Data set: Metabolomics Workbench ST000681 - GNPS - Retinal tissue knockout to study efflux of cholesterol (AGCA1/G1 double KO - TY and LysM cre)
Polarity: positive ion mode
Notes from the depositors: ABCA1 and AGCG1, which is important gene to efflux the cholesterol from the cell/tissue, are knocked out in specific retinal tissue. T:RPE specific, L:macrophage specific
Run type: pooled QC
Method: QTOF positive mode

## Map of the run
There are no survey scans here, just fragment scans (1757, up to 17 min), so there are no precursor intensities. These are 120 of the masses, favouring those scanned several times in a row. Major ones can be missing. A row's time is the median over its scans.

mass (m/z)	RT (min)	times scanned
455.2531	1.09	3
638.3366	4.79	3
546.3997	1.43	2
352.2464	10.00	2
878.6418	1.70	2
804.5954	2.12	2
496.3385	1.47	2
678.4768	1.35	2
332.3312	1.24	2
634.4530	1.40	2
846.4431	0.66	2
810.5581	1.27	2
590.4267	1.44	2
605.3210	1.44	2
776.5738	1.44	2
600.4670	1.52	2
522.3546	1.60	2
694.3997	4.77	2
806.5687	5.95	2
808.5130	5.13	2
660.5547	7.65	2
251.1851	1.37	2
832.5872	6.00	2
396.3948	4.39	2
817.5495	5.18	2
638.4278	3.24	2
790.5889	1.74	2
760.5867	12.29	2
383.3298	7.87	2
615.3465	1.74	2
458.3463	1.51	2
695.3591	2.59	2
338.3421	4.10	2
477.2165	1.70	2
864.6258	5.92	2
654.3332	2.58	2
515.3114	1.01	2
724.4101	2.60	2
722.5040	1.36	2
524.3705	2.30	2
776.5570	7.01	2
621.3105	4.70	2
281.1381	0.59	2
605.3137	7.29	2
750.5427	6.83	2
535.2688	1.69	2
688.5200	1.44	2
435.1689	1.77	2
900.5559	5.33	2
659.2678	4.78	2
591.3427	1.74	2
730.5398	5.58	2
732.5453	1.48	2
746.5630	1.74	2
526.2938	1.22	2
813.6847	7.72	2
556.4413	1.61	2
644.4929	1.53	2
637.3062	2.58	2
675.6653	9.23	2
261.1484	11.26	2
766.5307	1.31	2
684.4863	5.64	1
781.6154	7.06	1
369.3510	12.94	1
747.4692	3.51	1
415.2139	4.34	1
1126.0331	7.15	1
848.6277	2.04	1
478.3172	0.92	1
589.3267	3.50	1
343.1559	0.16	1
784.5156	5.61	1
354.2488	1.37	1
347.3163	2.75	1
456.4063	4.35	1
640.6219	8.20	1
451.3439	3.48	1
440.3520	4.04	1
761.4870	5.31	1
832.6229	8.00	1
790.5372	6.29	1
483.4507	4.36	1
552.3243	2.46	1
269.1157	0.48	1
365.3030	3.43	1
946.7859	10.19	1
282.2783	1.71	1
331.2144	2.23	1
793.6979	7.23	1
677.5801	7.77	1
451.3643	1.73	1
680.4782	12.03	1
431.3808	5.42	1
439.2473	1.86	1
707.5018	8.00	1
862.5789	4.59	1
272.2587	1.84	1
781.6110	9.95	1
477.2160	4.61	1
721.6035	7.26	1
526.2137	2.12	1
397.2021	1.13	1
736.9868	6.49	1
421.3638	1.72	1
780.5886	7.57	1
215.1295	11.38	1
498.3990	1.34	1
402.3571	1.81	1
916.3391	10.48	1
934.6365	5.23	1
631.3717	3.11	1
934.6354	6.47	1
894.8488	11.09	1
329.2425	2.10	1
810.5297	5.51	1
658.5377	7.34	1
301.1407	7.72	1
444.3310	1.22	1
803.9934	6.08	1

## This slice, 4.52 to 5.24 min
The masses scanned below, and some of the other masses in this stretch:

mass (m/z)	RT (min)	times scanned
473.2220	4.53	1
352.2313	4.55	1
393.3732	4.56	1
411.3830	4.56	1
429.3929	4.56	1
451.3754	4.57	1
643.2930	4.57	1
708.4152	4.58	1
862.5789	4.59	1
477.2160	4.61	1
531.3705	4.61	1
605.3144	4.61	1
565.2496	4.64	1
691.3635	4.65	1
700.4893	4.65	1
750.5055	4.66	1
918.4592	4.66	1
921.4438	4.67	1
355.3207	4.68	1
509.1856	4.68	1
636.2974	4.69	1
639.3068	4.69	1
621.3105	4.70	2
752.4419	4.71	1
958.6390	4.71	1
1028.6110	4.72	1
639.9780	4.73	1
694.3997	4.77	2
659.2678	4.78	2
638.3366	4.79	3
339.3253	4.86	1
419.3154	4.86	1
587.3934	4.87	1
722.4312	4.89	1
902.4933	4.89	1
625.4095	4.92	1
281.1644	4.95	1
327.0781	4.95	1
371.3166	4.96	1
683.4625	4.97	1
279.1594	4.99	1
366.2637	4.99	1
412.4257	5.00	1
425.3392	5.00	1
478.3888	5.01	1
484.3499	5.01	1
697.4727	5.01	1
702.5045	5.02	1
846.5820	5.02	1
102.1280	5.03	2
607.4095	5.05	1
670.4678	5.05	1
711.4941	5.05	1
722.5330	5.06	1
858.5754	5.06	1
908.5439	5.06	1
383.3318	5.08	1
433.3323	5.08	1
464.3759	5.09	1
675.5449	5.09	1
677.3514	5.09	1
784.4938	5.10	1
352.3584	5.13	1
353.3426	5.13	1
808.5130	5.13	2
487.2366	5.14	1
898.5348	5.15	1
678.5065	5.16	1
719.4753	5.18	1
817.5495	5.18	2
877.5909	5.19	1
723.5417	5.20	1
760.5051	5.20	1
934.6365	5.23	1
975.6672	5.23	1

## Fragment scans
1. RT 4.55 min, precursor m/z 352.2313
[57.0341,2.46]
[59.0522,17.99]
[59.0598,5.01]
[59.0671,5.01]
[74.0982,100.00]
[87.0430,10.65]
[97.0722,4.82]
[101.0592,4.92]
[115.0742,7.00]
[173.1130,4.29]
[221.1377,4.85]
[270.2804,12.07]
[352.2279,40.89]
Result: Fragments with one fitting formula: 87.0430 C4H7O2+, 59.0598 C2H7N2+.

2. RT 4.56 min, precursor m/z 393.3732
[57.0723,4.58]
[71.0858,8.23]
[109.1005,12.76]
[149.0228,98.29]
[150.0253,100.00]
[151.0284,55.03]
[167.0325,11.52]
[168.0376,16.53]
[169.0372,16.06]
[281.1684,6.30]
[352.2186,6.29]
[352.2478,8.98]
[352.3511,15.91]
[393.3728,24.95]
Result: The ion is C26H49O2+. Another ion of the same compound would help confirm this. Some main peaks are unassigned, so the spectrum may be mixed.

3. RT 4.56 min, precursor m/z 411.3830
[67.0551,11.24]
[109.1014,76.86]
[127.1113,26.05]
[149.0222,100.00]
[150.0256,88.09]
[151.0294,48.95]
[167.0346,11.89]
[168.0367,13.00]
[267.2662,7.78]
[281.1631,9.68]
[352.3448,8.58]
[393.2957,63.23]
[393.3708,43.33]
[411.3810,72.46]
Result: Likely formula C26H50O3 ([M+H]+, ion C26H51O3+).

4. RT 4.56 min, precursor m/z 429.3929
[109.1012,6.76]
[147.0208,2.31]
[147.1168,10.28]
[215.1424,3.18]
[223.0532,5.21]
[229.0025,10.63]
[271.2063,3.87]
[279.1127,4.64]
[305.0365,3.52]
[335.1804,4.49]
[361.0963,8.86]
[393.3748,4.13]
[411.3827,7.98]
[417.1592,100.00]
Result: Ion formula probably C26H53O4+. Some main peaks are unassigned, so the spectrum may be mixed.

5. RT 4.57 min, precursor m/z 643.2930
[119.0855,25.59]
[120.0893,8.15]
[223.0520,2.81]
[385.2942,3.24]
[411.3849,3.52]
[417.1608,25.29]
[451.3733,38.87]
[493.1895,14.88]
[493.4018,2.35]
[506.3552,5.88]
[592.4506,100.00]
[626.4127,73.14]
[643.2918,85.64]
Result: The ion is C33H50NaO7P2+. Another ion of the same compound would help confirm this. Some main peaks are unassigned, so the spectrum may be mixed.

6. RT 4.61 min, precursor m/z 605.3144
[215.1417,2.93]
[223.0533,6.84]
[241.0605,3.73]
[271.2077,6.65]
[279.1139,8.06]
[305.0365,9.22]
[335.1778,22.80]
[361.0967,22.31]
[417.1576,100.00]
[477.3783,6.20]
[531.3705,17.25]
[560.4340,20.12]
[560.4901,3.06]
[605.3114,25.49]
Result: Likely formula C33H50O6P2 ([M+H]+, ion C33H51O6P2+). (p = 0.90).
Annotated peaks: 279.1139 = C15H20O3P+; 335.1778 = C19H28O3P+; 361.0967 = C15H23O6P2+; 417.1576 = C19H31O6P2+; 605.3114 = precursor

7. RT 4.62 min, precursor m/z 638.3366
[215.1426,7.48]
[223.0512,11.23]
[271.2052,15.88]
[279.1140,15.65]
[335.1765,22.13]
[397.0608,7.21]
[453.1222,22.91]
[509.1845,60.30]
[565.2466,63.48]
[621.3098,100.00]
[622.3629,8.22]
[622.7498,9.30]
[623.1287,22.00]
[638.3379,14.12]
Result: Ion formula probably C33H54NO7P2+. (p = 0.59).
Annotated peaks: 215.1426 = C15H19O+; 223.0512 = C11H12O3P+; 271.2052 = C19H27O+; 279.1140 = C15H20O3P+; 397.0608 = C17H19O7P2+; 453.1222 = C21H27O7P2+; 509.1845 = C25H35O7P2+; 565.2466 = C29H43O7P2+ (C4H11N lost); 621.3098 = C33H51O7P2+ (NH3 lost); 638.3379 = precursor
Chance of each structure for C33H50O7P2 [M+NH4]+: CC(C)(C)c1ccc(OP2OCC3(CO2)COP(=O)(Oc2ccc(C(C)(C)C)cc2C(C)(C)C)OC3)c(C(C)(C)C)c1: 39%; none of these: 61%

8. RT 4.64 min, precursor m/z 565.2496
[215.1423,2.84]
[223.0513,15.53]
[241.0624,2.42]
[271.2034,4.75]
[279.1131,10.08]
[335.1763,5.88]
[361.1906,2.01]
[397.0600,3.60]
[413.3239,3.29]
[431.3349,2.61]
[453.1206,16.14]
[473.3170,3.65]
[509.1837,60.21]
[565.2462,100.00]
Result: Ion formula probably C29H43O7P2+. (p = 0.58).
Annotated peaks: 215.1423 = C15H19O+; 223.0513 = C11H12O3P+; 241.0624 = C11H14O4P+; 397.0600 = C17H19O7P2+; 453.1206 = C21H27O7P2+; 509.1837 = C25H35O7P2+ (C4H8 lost); 565.2462 = precursor

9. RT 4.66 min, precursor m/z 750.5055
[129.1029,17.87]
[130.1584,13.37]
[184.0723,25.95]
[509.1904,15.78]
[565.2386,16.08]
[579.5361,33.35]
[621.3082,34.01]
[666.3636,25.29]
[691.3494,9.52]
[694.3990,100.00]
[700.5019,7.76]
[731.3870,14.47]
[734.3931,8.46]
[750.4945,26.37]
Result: Ion formula probably C42H73NO8P+. A better scan would help confirm this. Some main peaks are unassigned, so the spectrum may be mixed.

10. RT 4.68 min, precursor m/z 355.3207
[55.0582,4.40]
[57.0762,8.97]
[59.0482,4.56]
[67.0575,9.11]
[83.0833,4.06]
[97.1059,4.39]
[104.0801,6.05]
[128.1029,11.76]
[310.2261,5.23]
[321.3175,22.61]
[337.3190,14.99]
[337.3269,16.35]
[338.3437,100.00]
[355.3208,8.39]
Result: Ion formula probably C22H43O3+. Some main peaks are unassigned, so the spectrum may be mixed.

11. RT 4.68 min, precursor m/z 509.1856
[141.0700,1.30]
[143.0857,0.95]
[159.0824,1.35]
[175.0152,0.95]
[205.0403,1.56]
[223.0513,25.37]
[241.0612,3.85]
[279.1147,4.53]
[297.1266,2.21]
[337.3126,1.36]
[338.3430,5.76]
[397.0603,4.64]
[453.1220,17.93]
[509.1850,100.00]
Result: Reads as metal adduct ion. (p = 0.66)

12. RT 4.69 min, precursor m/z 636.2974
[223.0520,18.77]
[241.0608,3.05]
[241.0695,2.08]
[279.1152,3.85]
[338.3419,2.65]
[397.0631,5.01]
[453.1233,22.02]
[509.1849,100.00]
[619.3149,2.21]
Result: Formula candidates: C30H47NNaO12+, score 0.15.

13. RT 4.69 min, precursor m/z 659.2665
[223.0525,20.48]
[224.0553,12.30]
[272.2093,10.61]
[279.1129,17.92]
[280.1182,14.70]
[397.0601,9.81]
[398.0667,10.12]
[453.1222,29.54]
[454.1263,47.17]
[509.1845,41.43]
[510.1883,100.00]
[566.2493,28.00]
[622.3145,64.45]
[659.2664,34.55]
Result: Ion formula probably C33H50KO7P2+.

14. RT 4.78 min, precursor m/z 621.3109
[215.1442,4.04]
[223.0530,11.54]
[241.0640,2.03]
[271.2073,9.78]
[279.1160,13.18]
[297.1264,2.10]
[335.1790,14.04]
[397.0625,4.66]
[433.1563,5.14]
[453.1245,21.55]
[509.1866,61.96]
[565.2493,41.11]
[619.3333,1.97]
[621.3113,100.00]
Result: Likely formula C33H50O7P2 ([M+H]+, ion C33H51O7P2+). (p = 0.95). Class: Benzene and substituted derivatives.
Annotated peaks: 215.1442 = C15H19O+; 335.1790 = C26H23+; 433.1563 = C19H31O7P2+; 453.1245 = C21H27O7P2+; 509.1866 = C25H35O7P2+; 565.2493 = C29H43O7P2+ (C4H8 lost); 621.3113 = precursor

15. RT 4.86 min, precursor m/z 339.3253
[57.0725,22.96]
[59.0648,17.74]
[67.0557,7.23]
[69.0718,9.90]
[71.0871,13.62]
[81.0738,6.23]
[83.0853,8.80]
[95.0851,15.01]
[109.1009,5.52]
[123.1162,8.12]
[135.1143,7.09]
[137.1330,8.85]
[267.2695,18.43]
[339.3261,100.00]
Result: Ion formula probably C22H43O2+. The call may need more than this one scan.

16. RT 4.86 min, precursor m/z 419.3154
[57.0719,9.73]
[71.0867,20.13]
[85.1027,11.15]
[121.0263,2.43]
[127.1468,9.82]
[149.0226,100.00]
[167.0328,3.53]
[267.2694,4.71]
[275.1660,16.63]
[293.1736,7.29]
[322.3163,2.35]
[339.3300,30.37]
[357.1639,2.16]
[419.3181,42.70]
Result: Likely formula C26H42O4 ([M+H]+, ion C26H43O4+). A better scan would help confirm this. (p = 0.80).
Annotated peaks: 149.0226 = C8H5O3+; 267.2694 = C18H35O+; 293.1736 = C17H25O4+; 419.3181 = precursor
Chance of each structure for C26H42O4 [M+H]+: Diisononyl phthalate, CC(C)CCCCCCOC(=O)c1ccccc1C(=O)OCCCCCCC(C)C: 16%; bis(4,6-dimethylheptyl) benzene-1,2-dicarboxylate, CC(C)CC(C)CCCOC(=O)c1ccccc1C(=O)OCCCC(C)CC(C)C: 6%; bis(4,5-dimethylheptyl) benzene-1,2-dicarboxylate, CCC(C)C(C)CCCOC(=O)c1ccccc1C(=O)OCCCC(C)C(C)CC: 5%; bis(5-ethylheptyl) benzene-1,2-dicarboxylate, CCC(CC)CCCCOC(=O)c1ccccc1C(=O)OCCCCC(CC)CC: 5%; CCCCC(C)CCCOC(=O)c1ccccc1C(=O)OCCCCCCC(C)C: 3%; none of these: 65%

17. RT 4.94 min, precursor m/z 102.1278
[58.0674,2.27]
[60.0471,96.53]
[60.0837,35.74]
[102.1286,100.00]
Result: Ion formula probably C6H16N+.

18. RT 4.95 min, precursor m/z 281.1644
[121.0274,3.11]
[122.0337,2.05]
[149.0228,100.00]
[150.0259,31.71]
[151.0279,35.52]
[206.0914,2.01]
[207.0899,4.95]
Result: Ion formula probably C16H23O4+. What was isolated is the M+2 isotope of that ion. (p = 0.76)

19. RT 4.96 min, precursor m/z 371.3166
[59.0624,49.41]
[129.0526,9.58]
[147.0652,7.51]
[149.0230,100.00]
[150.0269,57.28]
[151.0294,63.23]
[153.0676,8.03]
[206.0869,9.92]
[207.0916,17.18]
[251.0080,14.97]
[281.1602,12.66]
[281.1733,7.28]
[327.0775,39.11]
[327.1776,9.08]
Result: Ion formula probably C22H43O4+. The call may need more than this one scan. Some main peaks are unassigned, so the spectrum may be mixed.

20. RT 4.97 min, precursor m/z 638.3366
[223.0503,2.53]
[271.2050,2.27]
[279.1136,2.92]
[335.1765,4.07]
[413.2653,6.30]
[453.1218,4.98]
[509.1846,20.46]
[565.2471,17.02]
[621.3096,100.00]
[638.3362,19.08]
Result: Ion formula probably C33H54NO7P2+. (p = 0.59).
Annotated peaks: 453.1218 = C21H27O7P2+; 509.1846 = C25H35O7P2+; 565.2471 = C29H43O7P2+ (C4H11N lost); 621.3096 = C33H51O7P2+ (NH3 lost); 638.3362 = precursor
Chance of each structure for C33H50O7P2 [M+NH4]+: CC(C)(C)c1ccc(OP2OCC3(CO2)COP(=O)(Oc2ccc(C(C)(C)C)cc2C(C)(C)C)OC3)c(C(C)(C)C)c1: 39%; none of these: 61%

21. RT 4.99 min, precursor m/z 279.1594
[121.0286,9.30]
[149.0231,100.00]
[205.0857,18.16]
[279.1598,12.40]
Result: Tentatively Dibutyl phthalate, CCCCOC(=O)c1ccccc1C(=O)OCCCC or a related isomer (C16H22O4, [M+H]+). (p = 0.52).
Annotated peaks: 121.0286 = C7H5O2+; 149.0231 = C8H5O3+; 205.0857 = C12H13O3+ (C4H10O lost); 279.1598 = precursor

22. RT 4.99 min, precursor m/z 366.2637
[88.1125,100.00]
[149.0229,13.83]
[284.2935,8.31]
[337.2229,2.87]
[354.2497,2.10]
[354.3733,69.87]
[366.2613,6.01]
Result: Ion formula probably C21H36NO4+. May be an in-source fragment. (p = 0.67).
Annotated peaks: 88.1125 = C5H14N+; 149.0229 = C8H5O3+; 366.2613 = precursor

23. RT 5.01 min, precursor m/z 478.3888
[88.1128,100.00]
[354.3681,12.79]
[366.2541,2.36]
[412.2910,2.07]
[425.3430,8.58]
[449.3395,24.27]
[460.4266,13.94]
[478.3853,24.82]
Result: Ion formula probably C29H52NO4+. (p = 0.78). Class: Steroids and steroid derivatives.
Annotated peaks: 88.1128 = C5H14N+; 425.3430 = C29H45O2+ (2 H2O + NH3 lost); 478.3853 = precursor

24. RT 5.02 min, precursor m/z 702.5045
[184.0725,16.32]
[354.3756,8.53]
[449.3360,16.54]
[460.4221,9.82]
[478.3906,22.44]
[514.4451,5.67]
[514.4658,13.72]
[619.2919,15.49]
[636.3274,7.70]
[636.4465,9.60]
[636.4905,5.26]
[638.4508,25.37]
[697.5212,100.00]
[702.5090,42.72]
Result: Ion formula probably C38H73NO8P+.

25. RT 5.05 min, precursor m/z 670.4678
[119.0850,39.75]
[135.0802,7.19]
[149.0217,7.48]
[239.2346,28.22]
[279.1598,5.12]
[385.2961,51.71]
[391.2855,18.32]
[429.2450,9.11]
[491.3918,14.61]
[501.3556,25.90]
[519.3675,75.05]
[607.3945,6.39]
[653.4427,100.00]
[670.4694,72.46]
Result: Ion formula probably C40H64NO7+. (p = 0.62).
Annotated peaks: 119.0850 = C9H11+; 135.0802 = C9H11O+; 279.1598 = C16H23O4+; 385.2961 = C22H41O5+; 391.2855 = C24H39O4+; 491.3918 = C27H55O7+; 501.3556 = C31H49O5+; 519.3675 = C31H51O6+; 653.4427 = C40H61O7+ (NH3 lost); 670.4694 = precursor

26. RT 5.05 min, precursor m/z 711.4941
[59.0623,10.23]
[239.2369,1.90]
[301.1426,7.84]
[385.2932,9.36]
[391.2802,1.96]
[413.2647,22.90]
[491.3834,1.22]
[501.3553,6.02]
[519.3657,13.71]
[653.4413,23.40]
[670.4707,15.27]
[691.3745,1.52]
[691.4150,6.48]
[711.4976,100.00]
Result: Ion formula probably C40H72O8P+. Another ion of the same compound would help confirm this.

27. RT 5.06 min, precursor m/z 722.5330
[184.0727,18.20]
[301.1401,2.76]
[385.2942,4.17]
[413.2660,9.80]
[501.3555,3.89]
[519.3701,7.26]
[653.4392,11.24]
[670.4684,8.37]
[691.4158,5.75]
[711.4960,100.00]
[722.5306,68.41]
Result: Ion formula probably C38H77NO9P+. Some main peaks are unassigned, so the spectrum may be mixed.

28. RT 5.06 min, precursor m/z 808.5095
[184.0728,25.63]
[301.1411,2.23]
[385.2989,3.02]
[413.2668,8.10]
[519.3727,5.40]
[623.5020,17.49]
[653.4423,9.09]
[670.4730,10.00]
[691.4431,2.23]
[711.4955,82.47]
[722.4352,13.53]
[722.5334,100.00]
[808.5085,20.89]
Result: Ion formula probably C44H75NO10P+. (p = 0.65).
Annotated peaks: 184.0728 = C5H15NO4P+; 711.4955 = C40H72O8P+ (C4H3NO2 lost); 722.4352 = C39H65NO9P+ (C5H10O lost); 808.5085 = precursor

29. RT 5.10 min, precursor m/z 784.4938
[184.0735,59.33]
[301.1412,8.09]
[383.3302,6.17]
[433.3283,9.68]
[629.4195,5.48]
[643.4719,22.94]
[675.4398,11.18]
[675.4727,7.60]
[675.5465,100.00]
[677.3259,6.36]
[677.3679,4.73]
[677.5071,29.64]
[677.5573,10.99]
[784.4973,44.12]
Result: Formula only (level 4): ion C45H71NO8P+; adduct uncertain.
Annotated peaks: 184.0735 = C5H15NO4P+; 383.3302 = C27H43O+; 433.3283 = C27H45O4+; 643.4719 = C43H63O4+; 675.4398 = C39H64O7P+; 675.4727 = C40H68O6P+; 677.5071 = C44H70O3P+; 784.4973 = precursor

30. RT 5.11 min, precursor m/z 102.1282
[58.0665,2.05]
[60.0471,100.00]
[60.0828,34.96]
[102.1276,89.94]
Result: Ion formula probably C6H16N+. Some main peaks are unassigned, so the spectrum may be mixed.

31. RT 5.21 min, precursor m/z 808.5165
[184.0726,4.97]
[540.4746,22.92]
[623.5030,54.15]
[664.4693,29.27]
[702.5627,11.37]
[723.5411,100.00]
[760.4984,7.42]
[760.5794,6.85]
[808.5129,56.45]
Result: The ion is C44H75NO10P+.

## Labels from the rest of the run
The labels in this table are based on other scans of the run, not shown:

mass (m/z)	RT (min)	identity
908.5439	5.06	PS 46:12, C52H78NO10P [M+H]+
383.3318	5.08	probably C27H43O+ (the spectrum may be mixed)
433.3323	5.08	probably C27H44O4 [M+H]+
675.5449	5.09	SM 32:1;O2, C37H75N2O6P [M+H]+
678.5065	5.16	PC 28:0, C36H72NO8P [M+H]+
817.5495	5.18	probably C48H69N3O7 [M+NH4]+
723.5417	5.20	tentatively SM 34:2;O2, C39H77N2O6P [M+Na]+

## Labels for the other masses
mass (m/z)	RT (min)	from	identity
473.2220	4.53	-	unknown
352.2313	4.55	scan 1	unknown
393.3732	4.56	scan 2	probably C26H49O2+ (the spectrum may be mixed)
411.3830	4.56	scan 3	probably C26H50O3 [M+H]+
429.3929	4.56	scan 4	tentatively C26H53O4+ (the spectrum may be mixed)
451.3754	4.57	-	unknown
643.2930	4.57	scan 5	probably C33H50NaO7P2+ (the spectrum may be mixed)
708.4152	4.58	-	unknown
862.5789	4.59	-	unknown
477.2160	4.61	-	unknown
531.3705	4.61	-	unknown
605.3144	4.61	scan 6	probably C33H50O6P2 [M+H]+
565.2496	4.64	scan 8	tentatively C29H43O7P2+
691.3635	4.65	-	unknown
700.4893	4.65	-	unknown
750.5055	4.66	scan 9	tentatively C42H73NO8P+ (the spectrum may be mixed)
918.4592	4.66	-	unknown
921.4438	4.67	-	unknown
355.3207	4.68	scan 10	tentatively C22H43O3+ (the spectrum may be mixed)
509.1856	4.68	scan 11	probably a metal adduct ion
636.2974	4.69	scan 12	unknown
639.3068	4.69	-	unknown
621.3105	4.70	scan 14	probably C33H50O7P2 [M+H]+
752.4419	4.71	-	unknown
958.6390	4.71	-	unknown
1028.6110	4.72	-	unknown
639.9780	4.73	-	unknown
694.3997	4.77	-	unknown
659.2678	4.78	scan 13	tentatively C33H50KO7P2+
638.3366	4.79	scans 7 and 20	tentatively C33H54NO7P2+
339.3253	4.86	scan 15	tentatively C22H43O2+
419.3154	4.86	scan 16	probably C26H42O4 [M+H]+
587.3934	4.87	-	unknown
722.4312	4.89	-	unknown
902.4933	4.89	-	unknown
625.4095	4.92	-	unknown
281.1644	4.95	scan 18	perhaps an isotope peak of C16H23O4+
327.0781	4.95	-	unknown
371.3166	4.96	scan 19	tentatively C22H43O4+ (the spectrum may be mixed)
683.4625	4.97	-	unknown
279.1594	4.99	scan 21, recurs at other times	tentatively Dibutyl phthalate or an isomer, C16H22O4 [M+H]+, usually a lab contaminant (perhaps background, or a peak's tail)
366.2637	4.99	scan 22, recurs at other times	tentatively C21H36NO4+ (perhaps background, or a peak's tail)
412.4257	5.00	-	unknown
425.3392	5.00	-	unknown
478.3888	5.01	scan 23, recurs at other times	tentatively C29H52NO4+ (perhaps background, or a peak's tail)
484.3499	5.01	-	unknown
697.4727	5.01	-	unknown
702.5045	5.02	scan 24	tentatively C38H73NO8P+
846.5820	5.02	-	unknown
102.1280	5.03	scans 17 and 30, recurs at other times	tentatively C6H16N+ (perhaps background, or a peak's tail)
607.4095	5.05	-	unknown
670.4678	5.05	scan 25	tentatively C40H64NO7+
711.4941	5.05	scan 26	tentatively C40H72O8P+
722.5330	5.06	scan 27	tentatively C38H77NO9P+ (the spectrum may be mixed)
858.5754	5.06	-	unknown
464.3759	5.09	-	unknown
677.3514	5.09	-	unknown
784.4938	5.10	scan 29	C45H71NO8P+
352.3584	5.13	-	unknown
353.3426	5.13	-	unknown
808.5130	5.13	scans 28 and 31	tentatively C44H75NO10P+
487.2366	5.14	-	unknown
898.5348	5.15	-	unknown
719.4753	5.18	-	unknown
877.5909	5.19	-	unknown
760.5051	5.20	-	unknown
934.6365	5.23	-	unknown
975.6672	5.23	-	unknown